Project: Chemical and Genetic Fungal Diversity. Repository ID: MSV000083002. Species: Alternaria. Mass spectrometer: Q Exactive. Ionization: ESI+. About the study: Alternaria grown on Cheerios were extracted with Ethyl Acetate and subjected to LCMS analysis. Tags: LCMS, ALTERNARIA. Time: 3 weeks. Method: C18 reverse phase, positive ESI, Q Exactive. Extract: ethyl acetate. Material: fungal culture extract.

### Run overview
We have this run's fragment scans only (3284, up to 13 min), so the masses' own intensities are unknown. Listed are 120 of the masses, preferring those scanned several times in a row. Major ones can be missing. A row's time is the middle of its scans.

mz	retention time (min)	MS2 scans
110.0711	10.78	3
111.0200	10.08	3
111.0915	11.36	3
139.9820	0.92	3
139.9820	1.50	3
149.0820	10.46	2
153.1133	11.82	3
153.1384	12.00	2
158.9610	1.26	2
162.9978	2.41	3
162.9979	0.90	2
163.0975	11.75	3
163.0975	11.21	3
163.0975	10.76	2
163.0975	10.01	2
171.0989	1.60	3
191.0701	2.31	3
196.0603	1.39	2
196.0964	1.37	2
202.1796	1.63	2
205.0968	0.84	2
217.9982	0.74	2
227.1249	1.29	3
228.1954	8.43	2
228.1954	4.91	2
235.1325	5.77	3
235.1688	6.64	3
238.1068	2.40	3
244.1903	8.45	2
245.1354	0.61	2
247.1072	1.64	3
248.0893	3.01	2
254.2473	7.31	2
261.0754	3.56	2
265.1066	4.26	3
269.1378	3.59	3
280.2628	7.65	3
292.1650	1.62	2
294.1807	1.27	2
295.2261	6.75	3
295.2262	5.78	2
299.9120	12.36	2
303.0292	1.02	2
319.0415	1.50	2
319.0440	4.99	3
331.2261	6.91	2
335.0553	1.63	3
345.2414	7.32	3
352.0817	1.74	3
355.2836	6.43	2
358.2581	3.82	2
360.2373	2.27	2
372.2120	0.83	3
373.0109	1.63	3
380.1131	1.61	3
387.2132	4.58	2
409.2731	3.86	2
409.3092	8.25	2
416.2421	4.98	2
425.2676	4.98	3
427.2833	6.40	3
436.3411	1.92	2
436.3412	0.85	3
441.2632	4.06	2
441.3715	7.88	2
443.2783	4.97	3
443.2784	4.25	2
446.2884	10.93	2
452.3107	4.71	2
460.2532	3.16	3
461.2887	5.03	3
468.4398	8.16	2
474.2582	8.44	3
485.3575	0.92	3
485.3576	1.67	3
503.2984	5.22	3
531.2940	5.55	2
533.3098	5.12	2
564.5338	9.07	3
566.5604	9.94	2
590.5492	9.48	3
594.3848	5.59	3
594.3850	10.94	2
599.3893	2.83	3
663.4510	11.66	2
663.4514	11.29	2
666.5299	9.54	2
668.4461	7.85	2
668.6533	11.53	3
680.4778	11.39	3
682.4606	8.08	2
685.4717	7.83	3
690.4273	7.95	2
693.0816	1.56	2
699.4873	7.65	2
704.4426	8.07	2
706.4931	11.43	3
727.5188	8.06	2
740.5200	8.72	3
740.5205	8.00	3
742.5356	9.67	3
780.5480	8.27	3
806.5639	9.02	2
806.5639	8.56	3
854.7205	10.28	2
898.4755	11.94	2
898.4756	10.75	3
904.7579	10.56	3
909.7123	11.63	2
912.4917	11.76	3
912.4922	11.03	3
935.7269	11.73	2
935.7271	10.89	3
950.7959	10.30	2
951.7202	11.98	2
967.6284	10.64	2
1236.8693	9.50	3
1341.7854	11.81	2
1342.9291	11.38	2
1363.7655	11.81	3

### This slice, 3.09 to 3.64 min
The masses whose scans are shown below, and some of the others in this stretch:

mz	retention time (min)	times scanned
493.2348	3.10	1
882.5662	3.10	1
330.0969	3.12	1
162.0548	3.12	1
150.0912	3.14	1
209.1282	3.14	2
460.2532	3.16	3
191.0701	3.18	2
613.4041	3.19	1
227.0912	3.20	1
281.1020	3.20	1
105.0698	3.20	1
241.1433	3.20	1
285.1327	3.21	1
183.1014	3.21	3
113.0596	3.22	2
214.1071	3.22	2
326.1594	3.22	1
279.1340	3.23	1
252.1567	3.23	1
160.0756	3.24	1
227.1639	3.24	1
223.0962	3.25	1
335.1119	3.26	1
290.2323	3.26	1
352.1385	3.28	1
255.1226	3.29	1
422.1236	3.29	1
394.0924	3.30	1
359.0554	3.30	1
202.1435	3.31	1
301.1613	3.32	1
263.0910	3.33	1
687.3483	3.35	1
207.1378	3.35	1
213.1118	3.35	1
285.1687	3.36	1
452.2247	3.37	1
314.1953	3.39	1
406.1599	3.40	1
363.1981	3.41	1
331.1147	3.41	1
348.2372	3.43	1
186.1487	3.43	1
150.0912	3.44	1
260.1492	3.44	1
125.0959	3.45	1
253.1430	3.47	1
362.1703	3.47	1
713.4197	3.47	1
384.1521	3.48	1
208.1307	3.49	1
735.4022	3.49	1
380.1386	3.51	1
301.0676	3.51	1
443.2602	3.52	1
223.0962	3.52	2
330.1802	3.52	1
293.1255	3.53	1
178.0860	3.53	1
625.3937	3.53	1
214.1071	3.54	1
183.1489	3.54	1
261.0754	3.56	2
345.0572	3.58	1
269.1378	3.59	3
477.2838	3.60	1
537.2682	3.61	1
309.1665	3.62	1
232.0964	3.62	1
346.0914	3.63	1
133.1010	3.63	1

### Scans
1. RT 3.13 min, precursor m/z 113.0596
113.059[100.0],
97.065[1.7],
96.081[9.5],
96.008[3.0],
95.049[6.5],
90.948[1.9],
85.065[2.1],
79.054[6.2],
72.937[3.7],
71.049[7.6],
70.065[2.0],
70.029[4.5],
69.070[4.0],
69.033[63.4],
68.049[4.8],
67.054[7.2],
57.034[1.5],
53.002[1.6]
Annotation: Tentatively (Hydroxyethyl)methacrylate, C=C(C)C(=O)OCCO (C6H10O3, [M+H-H2O]+).
Structure candidates for C6H10O3 [M+H-H2O]+, most likely first:
  (Hydroxyethyl)methacrylate, C=C(C)C(=O)OCCO 0.66
  other 0.34

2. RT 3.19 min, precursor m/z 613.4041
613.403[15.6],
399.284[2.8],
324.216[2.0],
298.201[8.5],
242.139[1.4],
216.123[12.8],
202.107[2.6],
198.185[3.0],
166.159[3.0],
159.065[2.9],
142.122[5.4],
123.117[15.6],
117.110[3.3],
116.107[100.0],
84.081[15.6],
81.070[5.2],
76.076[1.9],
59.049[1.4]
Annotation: Tentative composition C32H57N2O9+.

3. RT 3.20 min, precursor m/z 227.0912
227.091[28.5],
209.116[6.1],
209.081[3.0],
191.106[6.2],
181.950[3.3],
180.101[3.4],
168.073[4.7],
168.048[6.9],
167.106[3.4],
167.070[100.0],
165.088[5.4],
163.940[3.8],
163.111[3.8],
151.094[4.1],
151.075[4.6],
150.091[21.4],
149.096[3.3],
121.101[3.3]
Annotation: Tentative composition C11H15O5+.

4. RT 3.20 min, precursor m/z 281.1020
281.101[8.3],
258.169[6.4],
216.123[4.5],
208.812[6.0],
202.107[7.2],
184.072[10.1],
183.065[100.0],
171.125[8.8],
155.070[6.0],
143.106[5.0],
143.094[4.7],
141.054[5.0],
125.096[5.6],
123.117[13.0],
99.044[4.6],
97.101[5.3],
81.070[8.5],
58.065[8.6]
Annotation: Ion C14H17O6+, likely [M+H]+ of C14H16O6; structure open.
Structure candidates for C14H16O6 [M+H]+, most likely first:
  COc1cc(C=O)cc(OC)c1OC(=O)CCC(C)=O (in silico) 0.12
  other 0.88

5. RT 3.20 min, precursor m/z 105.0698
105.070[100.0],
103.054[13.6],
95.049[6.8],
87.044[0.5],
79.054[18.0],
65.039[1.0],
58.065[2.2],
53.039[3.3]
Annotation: Fragment formulas: 79.054 C6H7+, 53.039 C4H5+. The ion is C8H9+.

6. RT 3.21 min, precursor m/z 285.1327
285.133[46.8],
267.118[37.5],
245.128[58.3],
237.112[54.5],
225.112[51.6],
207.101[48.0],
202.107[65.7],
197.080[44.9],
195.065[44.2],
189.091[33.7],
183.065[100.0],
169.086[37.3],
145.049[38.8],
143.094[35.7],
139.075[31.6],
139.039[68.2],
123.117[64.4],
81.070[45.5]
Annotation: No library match. Formula: undetermined. Precursor loses C2H4O2 to 225.112, C6H10O4 to 139.075. Small ions: 169.086 C9H13O3+, 145.049 C6H9O4+, 139.039 C7H7O3+, 123.117 C9H15+, 81.070 C6H9+.

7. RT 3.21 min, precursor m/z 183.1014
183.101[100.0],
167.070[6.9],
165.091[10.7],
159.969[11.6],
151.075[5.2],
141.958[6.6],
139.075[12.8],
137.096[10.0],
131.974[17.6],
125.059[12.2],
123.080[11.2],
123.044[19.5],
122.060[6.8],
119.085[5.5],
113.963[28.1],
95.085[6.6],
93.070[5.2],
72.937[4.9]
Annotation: Ion C10H15O3+, likely [M+H]+ of C10H14O3; structure open.

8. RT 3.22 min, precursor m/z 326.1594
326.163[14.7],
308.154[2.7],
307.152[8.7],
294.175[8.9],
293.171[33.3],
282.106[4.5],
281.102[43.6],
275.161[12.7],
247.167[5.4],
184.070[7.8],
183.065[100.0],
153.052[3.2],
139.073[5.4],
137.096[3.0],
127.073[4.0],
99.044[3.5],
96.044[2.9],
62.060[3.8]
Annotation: Ion C16H24NO6+, likely [M+NH4]+ of C16H20O6; structure open. This scan alone may not settle the call.

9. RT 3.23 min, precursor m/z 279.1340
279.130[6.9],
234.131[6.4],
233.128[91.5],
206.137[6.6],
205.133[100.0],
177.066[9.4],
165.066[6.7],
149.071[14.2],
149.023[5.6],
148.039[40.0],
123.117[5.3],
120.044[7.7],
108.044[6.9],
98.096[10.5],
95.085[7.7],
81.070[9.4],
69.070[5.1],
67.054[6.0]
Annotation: Tentative composition C14H19N2O4+.

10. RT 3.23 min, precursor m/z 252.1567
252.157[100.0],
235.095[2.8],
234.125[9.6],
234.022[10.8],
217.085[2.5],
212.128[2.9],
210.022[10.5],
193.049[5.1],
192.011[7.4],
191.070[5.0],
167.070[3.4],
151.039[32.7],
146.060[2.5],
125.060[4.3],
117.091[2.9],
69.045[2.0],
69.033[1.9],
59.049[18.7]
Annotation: Tentative composition C12H23NNaO3+. This scan alone may not settle the call.

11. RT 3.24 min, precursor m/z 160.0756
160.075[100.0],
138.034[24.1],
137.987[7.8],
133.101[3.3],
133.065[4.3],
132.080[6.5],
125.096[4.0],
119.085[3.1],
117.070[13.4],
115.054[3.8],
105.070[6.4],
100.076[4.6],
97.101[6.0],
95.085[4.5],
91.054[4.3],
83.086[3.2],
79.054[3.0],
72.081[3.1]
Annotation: Tentative composition C10H10NO+.

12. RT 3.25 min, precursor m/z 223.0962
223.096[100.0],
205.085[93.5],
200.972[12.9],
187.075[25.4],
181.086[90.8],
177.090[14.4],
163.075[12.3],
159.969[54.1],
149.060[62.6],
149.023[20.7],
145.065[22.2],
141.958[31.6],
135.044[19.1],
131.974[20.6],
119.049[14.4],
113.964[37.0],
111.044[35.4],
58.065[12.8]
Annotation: Ion C12H15O4+, likely [M+H]+ of C12H14O4; structure open.

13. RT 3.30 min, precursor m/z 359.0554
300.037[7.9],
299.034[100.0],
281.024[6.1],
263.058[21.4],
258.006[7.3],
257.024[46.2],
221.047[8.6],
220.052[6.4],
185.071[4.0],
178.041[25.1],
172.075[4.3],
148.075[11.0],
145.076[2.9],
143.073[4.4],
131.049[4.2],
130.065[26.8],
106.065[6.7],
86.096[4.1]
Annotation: Ion C15H17Cl2N2O4+, likely [M+H]+ of C15H16Cl2N2O4; structure open.

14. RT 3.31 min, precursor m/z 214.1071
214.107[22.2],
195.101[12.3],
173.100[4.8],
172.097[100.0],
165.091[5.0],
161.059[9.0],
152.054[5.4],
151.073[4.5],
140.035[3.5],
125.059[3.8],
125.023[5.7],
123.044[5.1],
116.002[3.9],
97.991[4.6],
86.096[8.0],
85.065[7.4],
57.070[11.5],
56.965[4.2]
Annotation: Peaks explained: 172.097 C8H14NO3+, 161.059 C10H9O2+, 86.096 C5H12N+, 57.070 C4H9+. The ion is C10H16NO4+.

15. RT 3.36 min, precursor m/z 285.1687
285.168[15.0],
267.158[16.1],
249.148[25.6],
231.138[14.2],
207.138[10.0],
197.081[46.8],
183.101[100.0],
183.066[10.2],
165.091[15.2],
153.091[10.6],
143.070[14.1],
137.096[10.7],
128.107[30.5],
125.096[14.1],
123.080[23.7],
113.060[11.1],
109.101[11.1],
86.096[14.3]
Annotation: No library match. Formula: undetermined. Precursor loses H2O to 267.158, 2 H2O to 249.148, 3 H2O to 231.138. Small ions: 143.070 C7H11O3+, 128.107 C7H14NO+, 125.096 C8H13O+, 123.080 C8H11O+, 86.096 C5H12N+.

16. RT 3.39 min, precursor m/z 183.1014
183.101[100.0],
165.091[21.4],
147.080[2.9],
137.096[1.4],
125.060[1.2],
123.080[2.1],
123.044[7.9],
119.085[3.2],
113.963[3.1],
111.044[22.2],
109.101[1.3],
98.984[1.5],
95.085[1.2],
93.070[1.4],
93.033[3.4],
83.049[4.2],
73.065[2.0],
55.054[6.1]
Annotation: The ion is C10H15O3+.

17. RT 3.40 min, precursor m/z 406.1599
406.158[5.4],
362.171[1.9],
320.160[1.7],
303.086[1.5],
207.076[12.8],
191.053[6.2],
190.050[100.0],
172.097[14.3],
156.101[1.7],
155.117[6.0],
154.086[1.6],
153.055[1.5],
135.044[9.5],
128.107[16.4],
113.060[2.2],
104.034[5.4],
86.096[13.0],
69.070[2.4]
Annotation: Ion C19H24N3O7+, likely [M+H]+ of C19H23N3O7; structure open.
Structure candidates for C19H23N3O7 [M+H]+, most likely first:
  NCCOCCOCCOc1ccc2c(c1)C(=O)N(C1CCC(=O)NC1=O)C2=O 0.38
  NCCOCCOCCOc1cccc2c1C(=O)N(C1CCC(=O)NC1=O)C2=O 0.30
  other 0.32

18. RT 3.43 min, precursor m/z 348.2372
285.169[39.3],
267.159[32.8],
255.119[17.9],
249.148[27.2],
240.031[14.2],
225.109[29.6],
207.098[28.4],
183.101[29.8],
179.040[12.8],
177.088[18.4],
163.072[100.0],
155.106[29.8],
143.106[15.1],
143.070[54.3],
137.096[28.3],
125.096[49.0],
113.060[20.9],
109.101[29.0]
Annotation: Peaks explained: 285.169 C15H25O5+, 267.159 C15H23O4+, 143.070 C7H11O3+, 125.096 C8H13O+. Ion C17H34NO6+, likely [M+NH4]+ of C17H30O6; structure open.

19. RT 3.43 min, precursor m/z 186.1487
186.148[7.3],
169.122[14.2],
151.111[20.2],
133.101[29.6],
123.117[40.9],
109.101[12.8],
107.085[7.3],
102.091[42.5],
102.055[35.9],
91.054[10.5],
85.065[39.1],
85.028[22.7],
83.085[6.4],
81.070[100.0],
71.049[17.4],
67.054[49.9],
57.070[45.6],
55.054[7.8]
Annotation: Assigned product ions: 81.070 C6H9+, 67.054 C5H7+. The ion is C10H20NO2+.

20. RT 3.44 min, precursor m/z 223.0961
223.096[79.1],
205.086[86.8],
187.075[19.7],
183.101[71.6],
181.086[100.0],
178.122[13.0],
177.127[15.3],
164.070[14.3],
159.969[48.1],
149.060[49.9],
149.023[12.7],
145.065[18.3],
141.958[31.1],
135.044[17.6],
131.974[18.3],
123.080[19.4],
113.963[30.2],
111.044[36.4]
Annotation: Ion C12H15O4+, likely [M+H]+ of C12H14O4; structure open.

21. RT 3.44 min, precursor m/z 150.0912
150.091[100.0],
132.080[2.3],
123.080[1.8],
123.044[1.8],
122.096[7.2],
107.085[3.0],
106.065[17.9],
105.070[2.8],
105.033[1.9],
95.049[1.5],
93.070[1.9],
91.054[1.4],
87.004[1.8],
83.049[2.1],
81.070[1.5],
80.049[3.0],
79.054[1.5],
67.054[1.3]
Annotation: The ion is C9H12NO+.

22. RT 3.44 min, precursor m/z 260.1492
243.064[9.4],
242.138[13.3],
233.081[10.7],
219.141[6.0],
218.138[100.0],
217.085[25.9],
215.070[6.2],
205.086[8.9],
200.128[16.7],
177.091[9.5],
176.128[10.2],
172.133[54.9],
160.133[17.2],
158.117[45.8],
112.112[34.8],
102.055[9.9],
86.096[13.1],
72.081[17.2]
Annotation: Ion C12H22NO5+, likely [M+H]+ of C12H21NO5; structure open.

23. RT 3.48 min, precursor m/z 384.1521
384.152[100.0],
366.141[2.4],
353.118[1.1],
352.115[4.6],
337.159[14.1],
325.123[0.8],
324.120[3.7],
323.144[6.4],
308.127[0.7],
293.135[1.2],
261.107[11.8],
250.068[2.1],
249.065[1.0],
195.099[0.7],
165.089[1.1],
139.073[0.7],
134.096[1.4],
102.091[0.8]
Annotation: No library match. Candidate ion formulas, none certain: C18H21F3N3O3+, score 0.66. If right, neutral C18H20F3N3O3, [M+H]+. Precursor loses H2O to 366.141. Small ions: 134.096 C9H12N+, 102.091 C5H12NO+.

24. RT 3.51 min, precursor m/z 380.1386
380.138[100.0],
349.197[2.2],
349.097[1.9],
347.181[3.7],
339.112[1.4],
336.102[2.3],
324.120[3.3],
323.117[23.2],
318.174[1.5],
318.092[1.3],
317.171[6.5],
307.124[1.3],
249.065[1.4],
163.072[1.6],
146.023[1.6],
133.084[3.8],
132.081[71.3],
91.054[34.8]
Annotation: Losses: CH5N (methylamine) to 349.097. Marker ions: 91.054 benzyl/tropylium. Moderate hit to Benzomalvin B, CN1C(=O)c2ccccc2-n2c(nc3ccccc3c2=O)C1=Cc1ccccc1; C24H17N3O2 as [M+H]+. The formula is firmer than the structure.

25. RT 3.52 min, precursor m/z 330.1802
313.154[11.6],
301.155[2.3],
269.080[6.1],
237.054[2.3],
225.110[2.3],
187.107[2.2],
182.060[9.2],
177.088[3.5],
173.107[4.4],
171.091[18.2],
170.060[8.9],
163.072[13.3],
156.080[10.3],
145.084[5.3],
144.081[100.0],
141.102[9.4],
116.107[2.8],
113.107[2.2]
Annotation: Ion C18H24N3O3+, likely [M+H]+ of C18H23N3O3; structure open.
Structure candidates for C18H23N3O3 [M+H]+, most likely first:
  CC(C)CC(NC(=O)C1Cc2c([nH]c3ccccc23)CN1)C(=O)O (in silico) 0.10
  CCC(C)C(NC(=O)C1Cc2c([nH]c3ccccc23)CN1)C(=O)O (in silico) 0.03
  other 0.87

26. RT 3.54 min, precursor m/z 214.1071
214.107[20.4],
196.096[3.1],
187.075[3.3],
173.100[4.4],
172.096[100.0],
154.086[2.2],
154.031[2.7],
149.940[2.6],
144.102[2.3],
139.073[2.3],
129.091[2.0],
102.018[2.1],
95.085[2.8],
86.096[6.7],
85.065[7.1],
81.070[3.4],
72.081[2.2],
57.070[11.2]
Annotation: Assigned ions: 172.096 C8H14NO3+, 86.096 C5H12N+, 85.065 C5H9O+, 57.070 C4H9+. The ion is C10H16NO4+.

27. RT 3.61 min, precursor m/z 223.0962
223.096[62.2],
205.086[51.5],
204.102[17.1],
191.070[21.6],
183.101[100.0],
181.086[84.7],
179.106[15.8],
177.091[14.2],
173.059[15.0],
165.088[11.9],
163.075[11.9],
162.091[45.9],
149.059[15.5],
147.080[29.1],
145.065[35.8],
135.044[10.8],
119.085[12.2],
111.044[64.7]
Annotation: Assigned product ions: 205.086 C12H13O3+, 181.086 C10H13O3+, 111.044 C6H7O2+. The ion is C12H15O4+.

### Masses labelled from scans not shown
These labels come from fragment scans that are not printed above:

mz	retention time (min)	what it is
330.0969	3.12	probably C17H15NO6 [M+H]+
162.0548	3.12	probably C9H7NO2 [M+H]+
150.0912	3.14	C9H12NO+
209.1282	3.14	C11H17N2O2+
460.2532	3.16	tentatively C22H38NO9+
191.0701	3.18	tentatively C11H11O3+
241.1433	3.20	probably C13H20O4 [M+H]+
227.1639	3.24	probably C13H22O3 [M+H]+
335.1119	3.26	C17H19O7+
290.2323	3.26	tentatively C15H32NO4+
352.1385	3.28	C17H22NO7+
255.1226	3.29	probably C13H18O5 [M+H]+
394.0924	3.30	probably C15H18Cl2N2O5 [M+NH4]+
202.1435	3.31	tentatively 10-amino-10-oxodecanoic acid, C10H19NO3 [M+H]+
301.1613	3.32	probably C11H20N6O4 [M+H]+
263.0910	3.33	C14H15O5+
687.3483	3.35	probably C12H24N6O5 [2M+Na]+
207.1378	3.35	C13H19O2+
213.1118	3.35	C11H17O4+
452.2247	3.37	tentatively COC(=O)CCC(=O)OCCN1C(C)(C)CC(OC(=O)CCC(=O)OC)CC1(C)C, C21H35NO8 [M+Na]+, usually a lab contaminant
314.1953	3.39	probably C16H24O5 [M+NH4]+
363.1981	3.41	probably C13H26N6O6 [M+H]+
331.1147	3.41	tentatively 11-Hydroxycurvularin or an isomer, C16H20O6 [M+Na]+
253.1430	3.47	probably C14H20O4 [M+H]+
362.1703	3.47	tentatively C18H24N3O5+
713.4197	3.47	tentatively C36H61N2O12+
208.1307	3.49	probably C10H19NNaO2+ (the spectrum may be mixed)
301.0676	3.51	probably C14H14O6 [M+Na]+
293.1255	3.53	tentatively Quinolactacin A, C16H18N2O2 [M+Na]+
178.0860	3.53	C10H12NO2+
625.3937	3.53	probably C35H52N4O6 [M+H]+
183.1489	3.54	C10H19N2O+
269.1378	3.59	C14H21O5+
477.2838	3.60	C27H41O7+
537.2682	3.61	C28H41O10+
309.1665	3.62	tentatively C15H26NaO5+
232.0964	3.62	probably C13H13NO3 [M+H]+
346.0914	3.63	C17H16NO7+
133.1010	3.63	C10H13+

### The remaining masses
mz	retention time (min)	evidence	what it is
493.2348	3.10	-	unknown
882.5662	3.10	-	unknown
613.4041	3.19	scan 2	tentatively C32H57N2O9+
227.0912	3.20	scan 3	tentatively C11H15O5+
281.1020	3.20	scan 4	probably C14H16O6 [M+H]+
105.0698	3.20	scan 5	probably C8H9+
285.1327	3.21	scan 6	unknown
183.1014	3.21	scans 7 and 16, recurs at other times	probably C10H14O3 [M+H]+ (perhaps background, or a peak's tail)
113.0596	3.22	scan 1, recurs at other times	tentatively (Hydroxyethyl)methacrylate, C6H10O3 [M+H-H2O]+, usually a lab contaminant (perhaps background, or a peak's tail)
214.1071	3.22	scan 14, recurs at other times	C10H16NO4+ (perhaps background, or a peak's tail)
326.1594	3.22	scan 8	probably C16H20O6 [M+NH4]+
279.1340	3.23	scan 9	tentatively C14H19N2O4+
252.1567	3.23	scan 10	tentatively C12H23NNaO3+
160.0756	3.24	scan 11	tentatively C10H10NO+
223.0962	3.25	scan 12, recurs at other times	probably C12H14O4 [M+H]+ (perhaps background, or a peak's tail)
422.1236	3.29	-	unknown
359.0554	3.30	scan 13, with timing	probably [M+H-H2O]+ of the molecule that gives 394.0924 (C15H18Cl2N2O5)
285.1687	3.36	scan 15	unknown
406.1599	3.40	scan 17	probably C19H23N3O7 [M+H]+
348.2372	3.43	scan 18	probably C17H30O6 [M+NH4]+
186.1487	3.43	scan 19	C10H20NO2+
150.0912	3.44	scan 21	C9H12NO+
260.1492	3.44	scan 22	probably C12H21NO5 [M+H]+
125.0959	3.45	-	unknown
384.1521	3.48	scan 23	unknown
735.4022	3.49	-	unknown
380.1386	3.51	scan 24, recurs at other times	tentatively Benzomalvin B or an isomer, C24H17N3O2 [M+H]+ (perhaps background, or a peak's tail)
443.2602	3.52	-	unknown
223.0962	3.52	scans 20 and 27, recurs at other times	probably C12H14O4 [M+H]+ (perhaps background, or a peak's tail)
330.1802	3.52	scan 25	probably C18H23N3O3 [M+H]+
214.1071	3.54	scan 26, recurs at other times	C10H16NO4+ (perhaps background, or a peak's tail)
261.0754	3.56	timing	probably [M+H-H2O]+ of the molecule that gives 301.0676 (C14H14O6)
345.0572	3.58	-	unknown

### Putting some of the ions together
- At 3.30 min, 2 masses probably come from one molecule, C15H18Cl2N2O5: 394.0924 [M+NH4]+ and 359.0554 [M+H-H2O]+.
- At 3.51 min, 2 masses probably come from one molecule, C14H14O6: 301.0676 [M+Na]+ and 261.0754 [M+H-H2O]+.